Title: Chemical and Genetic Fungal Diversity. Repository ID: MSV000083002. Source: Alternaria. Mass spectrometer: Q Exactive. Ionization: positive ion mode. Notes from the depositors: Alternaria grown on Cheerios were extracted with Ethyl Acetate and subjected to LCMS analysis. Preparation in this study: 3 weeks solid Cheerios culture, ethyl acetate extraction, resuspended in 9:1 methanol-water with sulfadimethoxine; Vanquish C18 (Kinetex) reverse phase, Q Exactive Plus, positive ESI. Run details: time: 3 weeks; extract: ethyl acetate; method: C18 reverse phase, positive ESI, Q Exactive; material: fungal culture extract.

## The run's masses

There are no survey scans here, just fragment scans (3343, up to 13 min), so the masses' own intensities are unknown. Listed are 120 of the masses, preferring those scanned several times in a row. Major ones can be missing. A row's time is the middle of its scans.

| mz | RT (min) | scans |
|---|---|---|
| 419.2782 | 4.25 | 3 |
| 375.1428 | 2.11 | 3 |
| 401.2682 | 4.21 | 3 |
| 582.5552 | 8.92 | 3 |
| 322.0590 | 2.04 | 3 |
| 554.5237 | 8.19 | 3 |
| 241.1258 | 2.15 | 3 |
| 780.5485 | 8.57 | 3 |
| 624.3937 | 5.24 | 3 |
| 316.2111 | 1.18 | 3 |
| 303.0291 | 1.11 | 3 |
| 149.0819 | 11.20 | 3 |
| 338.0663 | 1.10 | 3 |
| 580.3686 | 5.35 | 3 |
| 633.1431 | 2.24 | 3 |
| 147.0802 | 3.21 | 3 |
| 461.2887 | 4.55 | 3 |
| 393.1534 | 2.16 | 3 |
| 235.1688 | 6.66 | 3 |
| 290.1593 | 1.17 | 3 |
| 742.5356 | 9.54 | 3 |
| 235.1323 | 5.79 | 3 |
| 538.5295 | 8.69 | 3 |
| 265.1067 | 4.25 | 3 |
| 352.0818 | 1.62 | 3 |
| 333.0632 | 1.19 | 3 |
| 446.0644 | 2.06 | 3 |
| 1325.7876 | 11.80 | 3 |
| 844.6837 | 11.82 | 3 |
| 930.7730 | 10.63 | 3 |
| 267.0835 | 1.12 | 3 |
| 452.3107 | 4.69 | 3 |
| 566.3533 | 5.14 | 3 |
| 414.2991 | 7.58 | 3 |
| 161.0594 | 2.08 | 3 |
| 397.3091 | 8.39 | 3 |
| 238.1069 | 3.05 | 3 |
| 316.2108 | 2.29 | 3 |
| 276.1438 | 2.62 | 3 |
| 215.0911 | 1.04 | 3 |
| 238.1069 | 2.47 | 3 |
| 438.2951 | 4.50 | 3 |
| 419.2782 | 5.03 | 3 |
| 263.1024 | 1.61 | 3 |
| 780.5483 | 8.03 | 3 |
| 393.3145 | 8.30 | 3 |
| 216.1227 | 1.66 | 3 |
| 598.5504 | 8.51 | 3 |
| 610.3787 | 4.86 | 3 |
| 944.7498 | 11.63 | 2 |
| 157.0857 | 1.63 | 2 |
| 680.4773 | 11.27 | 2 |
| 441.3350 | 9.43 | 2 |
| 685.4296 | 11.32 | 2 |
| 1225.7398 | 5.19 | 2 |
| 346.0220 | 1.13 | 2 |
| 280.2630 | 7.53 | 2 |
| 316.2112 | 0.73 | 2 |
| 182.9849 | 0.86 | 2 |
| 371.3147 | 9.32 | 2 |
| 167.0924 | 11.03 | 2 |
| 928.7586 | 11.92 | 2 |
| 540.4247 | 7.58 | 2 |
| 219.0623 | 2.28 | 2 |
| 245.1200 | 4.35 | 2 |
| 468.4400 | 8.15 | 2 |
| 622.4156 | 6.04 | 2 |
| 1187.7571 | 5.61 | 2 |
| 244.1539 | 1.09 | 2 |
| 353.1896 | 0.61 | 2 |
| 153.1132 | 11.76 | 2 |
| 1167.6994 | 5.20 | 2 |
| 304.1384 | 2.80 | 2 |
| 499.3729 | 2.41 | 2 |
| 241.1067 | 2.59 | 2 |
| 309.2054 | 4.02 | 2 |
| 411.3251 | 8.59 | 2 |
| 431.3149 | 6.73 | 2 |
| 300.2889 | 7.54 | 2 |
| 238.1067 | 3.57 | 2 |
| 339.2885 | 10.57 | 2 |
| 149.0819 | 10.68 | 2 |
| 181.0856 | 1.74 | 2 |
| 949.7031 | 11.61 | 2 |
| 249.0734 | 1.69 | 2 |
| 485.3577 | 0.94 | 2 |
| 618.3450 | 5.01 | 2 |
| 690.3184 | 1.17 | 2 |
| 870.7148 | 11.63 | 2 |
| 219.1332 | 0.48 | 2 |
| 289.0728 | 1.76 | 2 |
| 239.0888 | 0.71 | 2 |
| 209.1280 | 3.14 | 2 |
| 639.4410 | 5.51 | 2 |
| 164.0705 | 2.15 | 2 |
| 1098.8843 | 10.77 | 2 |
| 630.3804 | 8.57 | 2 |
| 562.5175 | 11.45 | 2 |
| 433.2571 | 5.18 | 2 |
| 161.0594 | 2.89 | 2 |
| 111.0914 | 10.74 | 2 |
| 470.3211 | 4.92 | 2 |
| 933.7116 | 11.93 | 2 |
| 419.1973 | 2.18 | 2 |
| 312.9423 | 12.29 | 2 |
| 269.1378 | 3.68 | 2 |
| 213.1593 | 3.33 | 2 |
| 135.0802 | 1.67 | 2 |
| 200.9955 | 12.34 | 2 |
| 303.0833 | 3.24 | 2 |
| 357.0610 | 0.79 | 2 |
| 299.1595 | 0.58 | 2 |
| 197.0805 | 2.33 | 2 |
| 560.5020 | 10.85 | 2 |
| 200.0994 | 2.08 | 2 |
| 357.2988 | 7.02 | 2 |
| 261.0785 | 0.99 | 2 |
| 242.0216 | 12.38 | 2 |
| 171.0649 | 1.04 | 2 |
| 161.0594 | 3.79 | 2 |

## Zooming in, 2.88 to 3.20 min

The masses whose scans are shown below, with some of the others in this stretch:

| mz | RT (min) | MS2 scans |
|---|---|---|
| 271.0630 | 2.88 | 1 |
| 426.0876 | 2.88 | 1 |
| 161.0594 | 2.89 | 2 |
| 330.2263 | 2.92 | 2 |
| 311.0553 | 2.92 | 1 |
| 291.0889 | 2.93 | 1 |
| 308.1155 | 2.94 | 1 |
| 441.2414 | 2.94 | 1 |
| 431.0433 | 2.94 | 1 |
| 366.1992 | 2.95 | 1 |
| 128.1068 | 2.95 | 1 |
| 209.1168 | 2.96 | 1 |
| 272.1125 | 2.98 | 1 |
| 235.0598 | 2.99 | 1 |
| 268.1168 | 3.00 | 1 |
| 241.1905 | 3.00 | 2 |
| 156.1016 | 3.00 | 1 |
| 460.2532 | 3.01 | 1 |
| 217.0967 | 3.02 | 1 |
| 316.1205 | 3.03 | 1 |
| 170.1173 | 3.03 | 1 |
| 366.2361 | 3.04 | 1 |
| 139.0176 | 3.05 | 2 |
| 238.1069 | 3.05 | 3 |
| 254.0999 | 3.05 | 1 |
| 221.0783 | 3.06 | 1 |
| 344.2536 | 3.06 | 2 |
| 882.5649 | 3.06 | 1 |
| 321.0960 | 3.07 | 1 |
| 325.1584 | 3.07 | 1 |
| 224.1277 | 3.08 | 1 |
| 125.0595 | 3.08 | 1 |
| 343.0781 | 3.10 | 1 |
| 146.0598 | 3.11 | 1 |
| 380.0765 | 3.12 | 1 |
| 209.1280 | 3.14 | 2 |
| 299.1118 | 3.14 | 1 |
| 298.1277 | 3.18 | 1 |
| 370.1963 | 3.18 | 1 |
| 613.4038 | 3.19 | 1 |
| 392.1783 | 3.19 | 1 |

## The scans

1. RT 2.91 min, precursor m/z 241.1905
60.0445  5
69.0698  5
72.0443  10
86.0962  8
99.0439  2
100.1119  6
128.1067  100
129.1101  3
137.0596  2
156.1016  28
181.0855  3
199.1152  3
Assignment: Tentative composition C13H25N2O2+. Confidence 0.68.
Assigned peaks:
  156.1016 C8H14NO2+ (loss of C5H11N)
  128.1067 C7H14NO+ (loss of C6H11NO)
  100.1119 C6H14N+ (loss of C7H11NO2)
  86.0962 C5H12N+ (loss of C8H13NO2)
  72.0443 C3H6NO+ (loss of C10H19NO)
  69.0698 C5H9+ (loss of C8H16N2O2)
  60.0445 C2H6NO+ (loss of C11H19NO)

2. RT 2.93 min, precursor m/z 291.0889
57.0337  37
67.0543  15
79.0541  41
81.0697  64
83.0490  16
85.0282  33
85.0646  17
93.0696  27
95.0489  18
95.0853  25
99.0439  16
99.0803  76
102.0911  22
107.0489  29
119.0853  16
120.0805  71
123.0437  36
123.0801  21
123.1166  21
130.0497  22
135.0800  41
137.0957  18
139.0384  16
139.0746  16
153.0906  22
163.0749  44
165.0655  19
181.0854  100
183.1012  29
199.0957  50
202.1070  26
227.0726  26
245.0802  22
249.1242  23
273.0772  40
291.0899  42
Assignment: Neutral losses: CH2O2 + H2O to 227.0726. Tentative formulas, best first: C14H16N2O3P+ 0.68. If right, neutral C14H15N2O3P, [M+H]+. Assuming C14H16N2O3P+: fragment formulas: 120.0805 C8H10N+, 119.0853 C9H11+, 95.0853 C7H11+, 93.0696 C7H9+, 81.0697 C6H9+, 79.0541 C6H7+, 67.0543 C5H7+. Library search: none.

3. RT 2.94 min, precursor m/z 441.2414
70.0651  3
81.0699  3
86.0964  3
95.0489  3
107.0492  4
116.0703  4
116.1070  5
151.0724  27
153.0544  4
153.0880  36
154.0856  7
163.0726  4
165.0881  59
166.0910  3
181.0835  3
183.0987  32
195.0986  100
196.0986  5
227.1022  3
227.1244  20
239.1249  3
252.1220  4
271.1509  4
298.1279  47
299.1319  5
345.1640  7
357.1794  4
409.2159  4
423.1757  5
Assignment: Small ions: 154.0856 C8H12NO2+, 116.1070 C6H14NO+. Formula: undetermined. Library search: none.

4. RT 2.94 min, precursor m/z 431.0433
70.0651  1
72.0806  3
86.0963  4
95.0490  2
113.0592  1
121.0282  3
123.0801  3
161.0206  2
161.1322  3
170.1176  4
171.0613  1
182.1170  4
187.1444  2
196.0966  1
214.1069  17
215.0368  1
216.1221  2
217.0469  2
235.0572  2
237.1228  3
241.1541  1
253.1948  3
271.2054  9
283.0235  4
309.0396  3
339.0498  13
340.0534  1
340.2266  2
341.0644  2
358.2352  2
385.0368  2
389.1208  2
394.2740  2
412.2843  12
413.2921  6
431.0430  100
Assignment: Small ions: 170.1176 C9H16NO2+, 161.1322 C12H17+, 123.0801 C8H11O+, 113.0592 C6H9O2+, 95.0490 C6H7O+, 86.0963 C5H12N+, 72.0806 C4H10N+, 70.0651 C4H8N+. Formula: undetermined. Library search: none.

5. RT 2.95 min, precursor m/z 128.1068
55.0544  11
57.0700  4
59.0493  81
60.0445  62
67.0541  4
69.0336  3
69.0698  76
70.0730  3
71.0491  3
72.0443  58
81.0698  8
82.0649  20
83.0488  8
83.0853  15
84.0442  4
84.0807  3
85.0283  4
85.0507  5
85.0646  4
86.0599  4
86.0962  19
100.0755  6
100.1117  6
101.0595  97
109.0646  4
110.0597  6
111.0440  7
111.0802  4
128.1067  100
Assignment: The ion is C7H14NO+. Possibly formed in the source. Confidence 1.00.
Assigned peaks:
  128.1067 C7H14NO+ (precursor)
  100.1117 C6H14N+ (loss of CO)
  100.0755 C5H10NO+ (loss of C2H4)
  86.0962 C5H12N+ (loss of C2H2O)
  86.0599 C4H8NO+ (loss of C3H6)
  83.0853 C6H11+ (loss of CH3NO)
  83.0488 C5H7O+ (loss of C2H7N)
  82.0649 C5H8N+ (loss of C2H6O)
  81.0698 C6H9+ (loss of CH5NO)
  72.0443 C3H6NO+ (loss of C4H8)
  69.0698 C5H9+ (loss of C2H5NO)
  60.0445 C2H6NO+ (loss of C5H8)
  59.0493 C3H7O+ (loss of C4H7N)
  55.0544 C4H7+ (loss of C3H7NO)

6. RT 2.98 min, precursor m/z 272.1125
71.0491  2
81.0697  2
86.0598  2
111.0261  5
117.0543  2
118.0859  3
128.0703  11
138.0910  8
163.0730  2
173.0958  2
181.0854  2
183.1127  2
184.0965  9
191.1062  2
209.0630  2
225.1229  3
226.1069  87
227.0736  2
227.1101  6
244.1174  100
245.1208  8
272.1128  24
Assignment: Tentative composition C12H18NO6+. A better scan would help confirm this. Confidence 0.84.
Assigned peaks:
  272.1128 C12H18NO6+ (precursor)
  244.1174 C11H18NO5+ (loss of CO)
  226.1069 C11H16NO4+ (loss of CH2O2)
  184.0965 C9H14NO3+ (loss of C3H4O3)
  138.0910 C8H12NO+ (loss of C4H6O5)
  128.0703 C6H10NO2+ (loss of C6H8O4)

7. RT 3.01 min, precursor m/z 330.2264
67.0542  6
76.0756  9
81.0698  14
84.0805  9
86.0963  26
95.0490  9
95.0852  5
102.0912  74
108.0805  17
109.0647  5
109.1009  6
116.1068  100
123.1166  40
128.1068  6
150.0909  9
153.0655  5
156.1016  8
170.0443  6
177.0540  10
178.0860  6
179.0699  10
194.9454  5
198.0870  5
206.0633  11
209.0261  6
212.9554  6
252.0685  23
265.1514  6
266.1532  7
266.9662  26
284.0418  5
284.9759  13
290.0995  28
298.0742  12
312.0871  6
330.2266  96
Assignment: Tentative composition C17H32NO5+. Confidence 0.70.
Assigned peaks:
  330.2266 C17H32NO5+ (precursor)
  179.0699 C10H11O3+
  178.0860 C10H12NO2+
  177.0540 C10H9O3+
  170.0443 C7H8NO4+
  156.1016 C8H14NO2+ (loss of C9H18O3)
  150.0909 C9H12NO+
  128.1068 C7H14NO+
  123.1166 C9H15+
  116.1068 C6H14NO+
  109.1009 C8H13+
  109.0647 C7H9O+
  108.0805 C7H10N+
  102.0912 C5H12NO+
  95.0852 C7H11+
  95.0490 C6H7O+
  86.0963 C5H12N+
  84.0805 C5H10N+
  81.0698 C6H9+
  76.0756 C3H10NO+
  67.0542 C5H7+

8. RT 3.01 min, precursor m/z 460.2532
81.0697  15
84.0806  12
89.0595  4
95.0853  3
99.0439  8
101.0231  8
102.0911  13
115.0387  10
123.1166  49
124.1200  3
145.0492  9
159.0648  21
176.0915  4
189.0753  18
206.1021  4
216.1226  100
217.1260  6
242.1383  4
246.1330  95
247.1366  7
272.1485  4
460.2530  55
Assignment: Ion C22H38NO9+, likely [M+H]+ of C22H37NO9; structure open. Confidence 0.86.
Ranked candidates for C22H37NO9 [M+H]+:
  COC(=O)CCC(=O)OC1CC(C)(C)N(CCOC(=O)CCC(=O)OCCO)C(C)(C)C1 (in silico): 0.20
  none of these: 0.80
Assigned peaks:
  460.2530 C22H38NO9+ (precursor)
  272.1485 C13H22NO5+ (loss of C9H16O4)
  246.1330 C11H20NO5+
  216.1226 C10H18NO4+
  189.0753 C8H13O5+
  176.0915 C7H14NO4+
  159.0648 C7H11O4+
  145.0492 C6H9O4+
  123.1166 C9H15+
  115.0387 C5H7O3+
  102.0911 C5H12NO+
  101.0231 C4H5O3+
  99.0439 C5H7O2+
  89.0595 C4H9O2+
  84.0806 C5H10N+
  81.0697 C6H9+

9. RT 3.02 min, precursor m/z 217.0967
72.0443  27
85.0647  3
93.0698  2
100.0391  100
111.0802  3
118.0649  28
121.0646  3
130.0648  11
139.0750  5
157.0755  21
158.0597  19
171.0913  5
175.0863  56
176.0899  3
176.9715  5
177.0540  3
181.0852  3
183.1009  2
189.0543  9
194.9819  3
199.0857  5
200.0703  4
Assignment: [M+H]+ of C12H12N2O2; best candidate, uncertain: N-Acetyl-beta-oxotryptamine, CC(=O)NCC(=O)c1c[nH]c2ccccc12. Confidence 0.69. Likely class: Indoles and derivatives.
Ranked candidates for C12H12N2O2 [M+H]+:
  N-Acetyl-beta-oxotryptamine, CC(=O)NCC(=O)c1c[nH]c2ccccc12: 0.69
  N-[(1S)-1-(1H-indol-3-yl)-2-oxoethyl]acetamide, CC(=O)NC(C=O)c1c[nH]c2ccccc12: 0.04
  none of these: 0.27
Assigned peaks:
  200.0703 C12H10NO2+ (loss of NH3)
  199.0857 C12H11N2O+ (loss of H2O)
  175.0863 C10H11N2O+ (loss of C2H2O)
  171.0913 C11H11N2+ (loss of CH2O2)
  158.0597 C10H8NO+ (loss of C2H5NO)
  157.0755 C10H9N2+ (loss of C2H4O2)
  139.0750 C8H11O2+ (loss of C4H2N2)
  130.0648 C9H8N+ (loss of C3H5NO2)
  118.0649 C8H8N+ (loss of C4H5NO2)
  100.0391 C4H6NO2+ (loss of C8H7N)
  72.0443 C3H6NO+ (loss of C9H7NO)

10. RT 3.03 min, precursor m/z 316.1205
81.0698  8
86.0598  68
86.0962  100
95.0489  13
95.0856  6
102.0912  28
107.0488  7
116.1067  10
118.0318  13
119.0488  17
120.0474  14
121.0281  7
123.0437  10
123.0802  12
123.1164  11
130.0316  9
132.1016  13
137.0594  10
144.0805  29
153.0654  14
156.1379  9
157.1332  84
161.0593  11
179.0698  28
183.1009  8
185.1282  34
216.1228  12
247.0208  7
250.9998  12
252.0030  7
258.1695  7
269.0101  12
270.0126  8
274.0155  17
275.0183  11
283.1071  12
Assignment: Ion C14H22NO5S+, likely [M+H]+ of C14H21NO5S; structure open. Confidence 0.78.
Assigned peaks:
  216.1228 C10H18NO4+ (loss of C4H4OS)
  183.1009 C10H15O3+ (loss of C4H7NO2S)
  179.0698 C10H11O3+ (loss of C4H11NO2S)
  161.0593 C10H9O2+
  156.1379 C9H18NO+ (loss of C5H4O4S)
  144.0805 C10H10N+
  137.0594 C8H9O2+ (loss of C6H13NO3S)
  132.1016 C6H14NO2+ (loss of C8H8O3S)
  130.0316 C5H8NOS+ (loss of C9H14O4)
  123.1164 C9H15+ (loss of C5H7NO5S)
  123.0802 C8H11O+ (loss of C6H11NO4S)
  123.0437 C7H7O2+ (loss of C7H15NO3S)
  121.0281 C7H5O2+ (loss of C7H17NO3S)
  120.0474 C4H10NOS+ (loss of C10H12O4)
  119.0488 C8H7O+ (loss of C6H15NO4S)
  118.0318 C4H8NOS+ (loss of C10H14O4)
  116.1067 C6H14NO+
  107.0488 C7H7O+
  102.0912 C5H12NO+
  95.0856 C7H11+
  95.0489 C6H7O+
  86.0962 C5H12N+
  86.0598 C4H8NO+
  81.0698 C6H9+

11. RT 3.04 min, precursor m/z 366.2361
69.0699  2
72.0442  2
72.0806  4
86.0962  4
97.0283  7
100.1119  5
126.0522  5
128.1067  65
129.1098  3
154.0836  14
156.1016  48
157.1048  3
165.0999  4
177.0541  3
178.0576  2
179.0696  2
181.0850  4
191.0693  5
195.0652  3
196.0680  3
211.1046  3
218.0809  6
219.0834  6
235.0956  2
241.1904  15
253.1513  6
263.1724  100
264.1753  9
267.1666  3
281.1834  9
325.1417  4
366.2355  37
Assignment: Tentative composition C17H33N3NaO4+. This ion alone may not settle the call. Confidence 0.66.
Assigned peaks:
  366.2355 C17H33N3NaO4+ (precursor)
  281.1834 C13H26N2NaO3+ (loss of C4H7NO)
  263.1724 C13H24N2NaO2+ (loss of C4H9NO2)
  253.1513 C11H22N2NaO3+ (loss of C6H11NO)
  241.1904 C13H25N2O2+ (loss of C4H8NNaO2)
  191.0693 C11H11O3+
  181.0850 C10H13O3+
  165.0999 C7H14N2NaO+
  156.1016 C8H14NO2+
  154.0836 C6H13NNaO2+
  128.1067 C7H14NO+
  126.0522 C4H9NNaO2+
  100.1119 C6H14N+
  97.0283 C5H5O2+

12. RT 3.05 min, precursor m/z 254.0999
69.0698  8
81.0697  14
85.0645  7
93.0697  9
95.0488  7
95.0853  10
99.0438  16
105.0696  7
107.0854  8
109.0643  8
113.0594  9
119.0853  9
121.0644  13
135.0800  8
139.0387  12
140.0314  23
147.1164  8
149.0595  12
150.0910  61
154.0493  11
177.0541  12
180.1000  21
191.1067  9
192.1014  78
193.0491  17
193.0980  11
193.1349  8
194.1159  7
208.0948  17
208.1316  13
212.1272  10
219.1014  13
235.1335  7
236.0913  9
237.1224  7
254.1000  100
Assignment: Ion C10H17NNaO5+, likely [M+Na]+ of C10H17NO5; structure open. This ion alone may not settle the call. Confidence 0.73.
Assigned peaks:
  254.1000 C10H17NNaO5+ (precursor)
  208.0948 C9H15NNaO3+ (loss of CH2O2)
  180.1000 C8H15NNaO2+ (loss of C2H2O3)
  177.0541 C10H9O3+
  154.0493 C7H8NO3+
  150.0910 C9H12NO+
  149.0595 C9H9O2+
  140.0314 C4H7NNaO3+ (loss of C6H10O2)
  139.0387 C7H7O3+
  135.0800 C9H11O+
  121.0644 C8H9O+
  119.0853 C9H11+
  113.0594 C6H9O2+ (loss of C4H8NNaO3)
  109.0643 C7H9O+ (loss of C3H8NNaO4)
  107.0854 C8H11+ (loss of C2H6NNaO5)
  105.0696 C8H9+
  99.0438 C5H7O2+ (loss of C5H10NNaO3)
  95.0853 C7H11+ (loss of C3H6NNaO5)
  95.0488 C6H7O+ (loss of C4H10NNaO4)
  93.0697 C7H9+ (loss of C3H8NNaO5)
  85.0645 C5H9O+ (loss of C5H8NNaO4)
  81.0697 C6H9+ (loss of C4H8NNaO5)
  69.0698 C5H9+ (loss of C5H8NNaO5)

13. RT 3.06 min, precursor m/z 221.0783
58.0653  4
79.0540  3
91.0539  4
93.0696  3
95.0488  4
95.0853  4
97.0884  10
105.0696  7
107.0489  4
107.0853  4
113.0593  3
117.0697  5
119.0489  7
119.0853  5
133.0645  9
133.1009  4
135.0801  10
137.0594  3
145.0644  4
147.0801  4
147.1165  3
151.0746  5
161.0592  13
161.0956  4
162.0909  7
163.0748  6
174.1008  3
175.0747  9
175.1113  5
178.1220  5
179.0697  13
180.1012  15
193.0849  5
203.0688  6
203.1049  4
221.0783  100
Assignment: Tentative composition C10H14NaO4+. A better scan would help confirm this. Confidence 0.78.
Assigned peaks:
  221.0783 C10H14NaO4+ (precursor)
  179.0697 C10H11O3+
  163.0748 C10H11O2+
  161.0592 C10H9O2+
  151.0746 C9H11O2+ (loss of CH3NaO2)
  147.0801 C10H11O+
  145.0644 C10H9O+
  137.0594 C8H9O2+ (loss of C2H5NaO2)
  135.0801 C9H11O+ (loss of CH3NaO3)
  133.0645 C9H9O+
  119.0853 C9H11+ (loss of CH3NaO4)
  119.0489 C8H7O+
  117.0697 C9H9+
  113.0593 C6H9O2+ (loss of C4H5NaO2)
  107.0853 C8H11+ (loss of C2H3NaO4)
  107.0489 C7H7O+ (loss of C3H7NaO3)
  105.0696 C8H9+ (loss of C2H5NaO4)
  95.0853 C7H11+ (loss of C3H3NaO4)
  95.0488 C6H7O+ (loss of C4H7NaO3)
  93.0696 C7H9+ (loss of C3H5NaO4)
  91.0539 C7H7+ (loss of C3H7NaO4)
  79.0540 C6H7+ (loss of C4H7NaO4)

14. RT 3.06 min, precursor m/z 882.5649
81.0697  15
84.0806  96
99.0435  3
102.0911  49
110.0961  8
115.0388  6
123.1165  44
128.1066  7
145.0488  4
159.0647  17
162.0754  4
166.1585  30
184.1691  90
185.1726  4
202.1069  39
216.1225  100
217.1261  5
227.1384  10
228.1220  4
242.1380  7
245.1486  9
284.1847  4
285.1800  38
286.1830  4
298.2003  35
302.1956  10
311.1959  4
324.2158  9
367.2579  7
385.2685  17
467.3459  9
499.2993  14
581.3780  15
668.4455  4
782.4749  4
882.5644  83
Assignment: Small ions: 166.1585 C11H20N+, 128.1066 C7H14NO+, 123.1165 C9H15+, 115.0388 C5H7O3+, 110.0961 C7H12N+, 102.0911 C5H12NO+, 84.0806 C5H10N+, 81.0697 C6H9+. Formula: undetermined. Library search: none.

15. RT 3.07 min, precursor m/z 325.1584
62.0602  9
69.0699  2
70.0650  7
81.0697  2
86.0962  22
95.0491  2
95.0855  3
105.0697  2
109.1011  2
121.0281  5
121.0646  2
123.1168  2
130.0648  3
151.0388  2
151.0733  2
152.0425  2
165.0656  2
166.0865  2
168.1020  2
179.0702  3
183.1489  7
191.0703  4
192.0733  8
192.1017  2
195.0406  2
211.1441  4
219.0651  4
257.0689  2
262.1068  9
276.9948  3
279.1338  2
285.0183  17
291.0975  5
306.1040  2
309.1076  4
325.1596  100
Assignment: Likely COCN(COC)c1nc(N)nc(N(COC)COC)n1 or a close isomer (C11H22N6O4, [M+Na]+). This ion alone may not settle the call. Confidence 0.71.
Assigned peaks:
  325.1596 C11H22N6NaO4+ (precursor)
  165.0656 C8H9N2O2+
  152.0425 C4H7N3NaO2+ (loss of C7H15N3O2)
  121.0281 C7H5O2+
  95.0855 C7H11+
  95.0491 C6H7O+
  86.0962 C5H12N+
  81.0697 C6H9+
  70.0650 C4H8N+
  69.0699 C5H9+
  62.0602 C2H8NO+

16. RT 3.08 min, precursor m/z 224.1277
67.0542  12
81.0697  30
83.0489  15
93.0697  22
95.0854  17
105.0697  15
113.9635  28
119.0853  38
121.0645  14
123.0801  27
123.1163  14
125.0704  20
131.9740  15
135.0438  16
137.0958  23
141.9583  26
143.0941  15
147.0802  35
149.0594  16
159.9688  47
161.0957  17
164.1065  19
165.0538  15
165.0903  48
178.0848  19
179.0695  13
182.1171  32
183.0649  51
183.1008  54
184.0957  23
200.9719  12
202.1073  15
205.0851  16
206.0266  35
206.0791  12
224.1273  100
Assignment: Tentative composition C12H18NO3+. Confidence 0.83.
Assigned peaks:
  224.1273 C12H18NO3+ (precursor)
  184.0957 C9H14NO3+ (loss of C3H4)
  183.1008 C10H15O3+ (loss of C2H3N)
  182.1171 C10H16NO2+ (loss of C2H2O)
  179.0695 C10H11O3+ (loss of C2H7N)
  165.0903 C10H13O2+ (loss of C2H5NO)
  165.0538 C9H9O3+ (loss of C3H9N)
  164.1065 C10H14NO+ (loss of C2H4O2)
  161.0957 C11H13O+ (loss of CH5NO2)
  149.0594 C9H9O2+ (loss of C3H9NO)
  147.0802 C10H11O+ (loss of C2H7NO2)
  137.0958 C9H13O+ (loss of C3H5NO2)
  135.0438 C8H7O2+ (loss of C4H11NO)
  123.1163 C9H15+ (loss of C3H3NO3)
  123.0801 C8H11O+ (loss of C4H7NO2)
  121.0645 C8H9O+ (loss of C4H9NO2)
  119.0853 C9H11+ (loss of C3H7NO3)
  105.0697 C8H9+ (loss of C4H9NO3)
  95.0854 C7H11+ (loss of C5H7NO3)
  93.0697 C7H9+ (loss of C5H9NO3)
  83.0489 C5H7O+ (loss of C7H11NO2)
  81.0697 C6H9+ (loss of C6H9NO3)
  67.0542 C5H7+ (loss of C7H11NO3)

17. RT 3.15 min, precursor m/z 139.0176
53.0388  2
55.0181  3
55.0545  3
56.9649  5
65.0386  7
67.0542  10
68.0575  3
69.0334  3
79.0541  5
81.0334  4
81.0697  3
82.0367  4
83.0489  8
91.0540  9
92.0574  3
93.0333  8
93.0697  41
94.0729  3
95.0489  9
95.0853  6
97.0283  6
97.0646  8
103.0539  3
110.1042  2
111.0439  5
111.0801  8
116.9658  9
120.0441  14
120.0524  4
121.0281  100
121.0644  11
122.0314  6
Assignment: Small ions: 65.0386 C5H5+. Formula: undetermined. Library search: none.

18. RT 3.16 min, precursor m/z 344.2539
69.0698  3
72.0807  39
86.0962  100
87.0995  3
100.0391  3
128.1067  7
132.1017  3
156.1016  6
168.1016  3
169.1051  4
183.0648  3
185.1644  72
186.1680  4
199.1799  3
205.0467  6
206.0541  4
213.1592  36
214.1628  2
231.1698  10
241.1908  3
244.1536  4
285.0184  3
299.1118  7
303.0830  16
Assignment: Ion C17H34N3O4+, likely [M+H]+ of C17H33N3O4; structure open. Confidence 0.97.
Ranked candidates for C17H33N3O4 [M+H]+:
  Val-Ile-Ile, CCC(C)C(NC(=O)C(NC(=O)C(N)C(C)C)C(C)CC)C(=O)O: 0.06
  Val-Ile-Leu, CCC(C)C(NC(=O)C(N)C(C)C)C(=O)NC(CC(C)C)C(=O)O: 0.04
  Val-Leu-Ile, CCC(C)C(NC(=O)C(CC(C)C)NC(=O)C(N)C(C)C)C(=O)O: 0.03
  none of these: 0.87
Assigned peaks:
  244.1536 C12H22NO4+ (loss of C5H12N2)
  231.1698 C11H23N2O3+ (loss of C6H11NO)
  213.1592 C11H21N2O2+ (loss of C6H13NO2)
  185.1644 C10H21N2O+ (loss of C7H13NO3)
  156.1016 C8H14NO2+ (loss of C9H20N2O2)
  128.1067 C7H14NO+
  86.0962 C5H12N+
  72.0807 C4H10N+

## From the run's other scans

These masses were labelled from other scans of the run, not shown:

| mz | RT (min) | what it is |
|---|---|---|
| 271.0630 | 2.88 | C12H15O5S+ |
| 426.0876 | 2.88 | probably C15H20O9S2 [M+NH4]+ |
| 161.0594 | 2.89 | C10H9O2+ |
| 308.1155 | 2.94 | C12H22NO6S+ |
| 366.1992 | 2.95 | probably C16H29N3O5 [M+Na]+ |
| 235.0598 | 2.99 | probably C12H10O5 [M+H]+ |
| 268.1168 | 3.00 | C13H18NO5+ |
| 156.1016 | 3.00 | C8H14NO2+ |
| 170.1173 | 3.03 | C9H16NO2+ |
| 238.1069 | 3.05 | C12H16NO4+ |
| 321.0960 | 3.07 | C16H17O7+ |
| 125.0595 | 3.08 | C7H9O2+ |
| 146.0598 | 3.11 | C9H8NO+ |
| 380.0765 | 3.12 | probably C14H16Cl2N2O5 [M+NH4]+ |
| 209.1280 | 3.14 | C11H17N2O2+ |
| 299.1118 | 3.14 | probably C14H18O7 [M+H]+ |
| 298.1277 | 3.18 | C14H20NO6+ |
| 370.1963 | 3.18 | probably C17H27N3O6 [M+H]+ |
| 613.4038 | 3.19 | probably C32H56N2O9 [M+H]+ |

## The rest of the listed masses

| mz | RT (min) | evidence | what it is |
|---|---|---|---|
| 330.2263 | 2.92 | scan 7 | tentatively C17H32NO5+ |
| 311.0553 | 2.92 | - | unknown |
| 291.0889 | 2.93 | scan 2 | unknown |
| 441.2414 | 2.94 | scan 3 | unknown |
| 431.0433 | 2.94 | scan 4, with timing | probably [M+Na]+ of the molecule that gives 426.0876 (C15H20O9S2) |
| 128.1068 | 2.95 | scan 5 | C7H14NO+ |
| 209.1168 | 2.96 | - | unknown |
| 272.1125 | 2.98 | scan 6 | tentatively C12H18NO6+ |
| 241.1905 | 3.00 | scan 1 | tentatively C13H25N2O2+ |
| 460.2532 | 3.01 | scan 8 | probably C22H37NO9 [M+H]+ |
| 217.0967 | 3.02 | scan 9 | tentatively N-Acetyl-beta-oxotryptamine, C12H12N2O2 [M+H]+ |
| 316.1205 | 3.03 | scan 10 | probably C14H21NO5S [M+H]+ |
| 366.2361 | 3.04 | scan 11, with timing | probably [M+Na]+ of the molecule that gives 344.2536 (C17H33N3O4) |
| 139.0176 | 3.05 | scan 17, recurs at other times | unknown (perhaps background, or a peak's tail) |
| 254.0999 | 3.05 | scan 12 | probably C10H17NO5 [M+Na]+ |
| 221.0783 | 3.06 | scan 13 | tentatively C10H14NaO4+ |
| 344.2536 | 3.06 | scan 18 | probably C17H33N3O4 [M+H]+ |
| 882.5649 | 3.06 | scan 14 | unknown |
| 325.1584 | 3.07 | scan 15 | likely COCN(COC)c1nc(N)nc(N(COC)COC)n1 or an isomer, C11H22N6O4 [M+Na]+, usually a lab contaminant |
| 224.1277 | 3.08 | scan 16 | tentatively C12H18NO3+ |
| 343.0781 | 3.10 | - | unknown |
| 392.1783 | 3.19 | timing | probably [M+Na]+ of the molecule that gives 370.1963 (C17H27N3O6) |

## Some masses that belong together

- At 2.88 min, 2 masses probably come from one molecule, C15H20O9S2: 426.0876 [M+NH4]+ and 431.0433 [M+Na]+.
- At 3.06 min, 2 masses probably come from one molecule, C17H33N3O4: 344.2536 [M+H]+ and 366.2361 [M+Na]+.
- At 3.18 min, 2 masses probably come from one molecule, C17H27N3O6: 370.1963 [M+H]+ and 392.1783 [M+Na]+.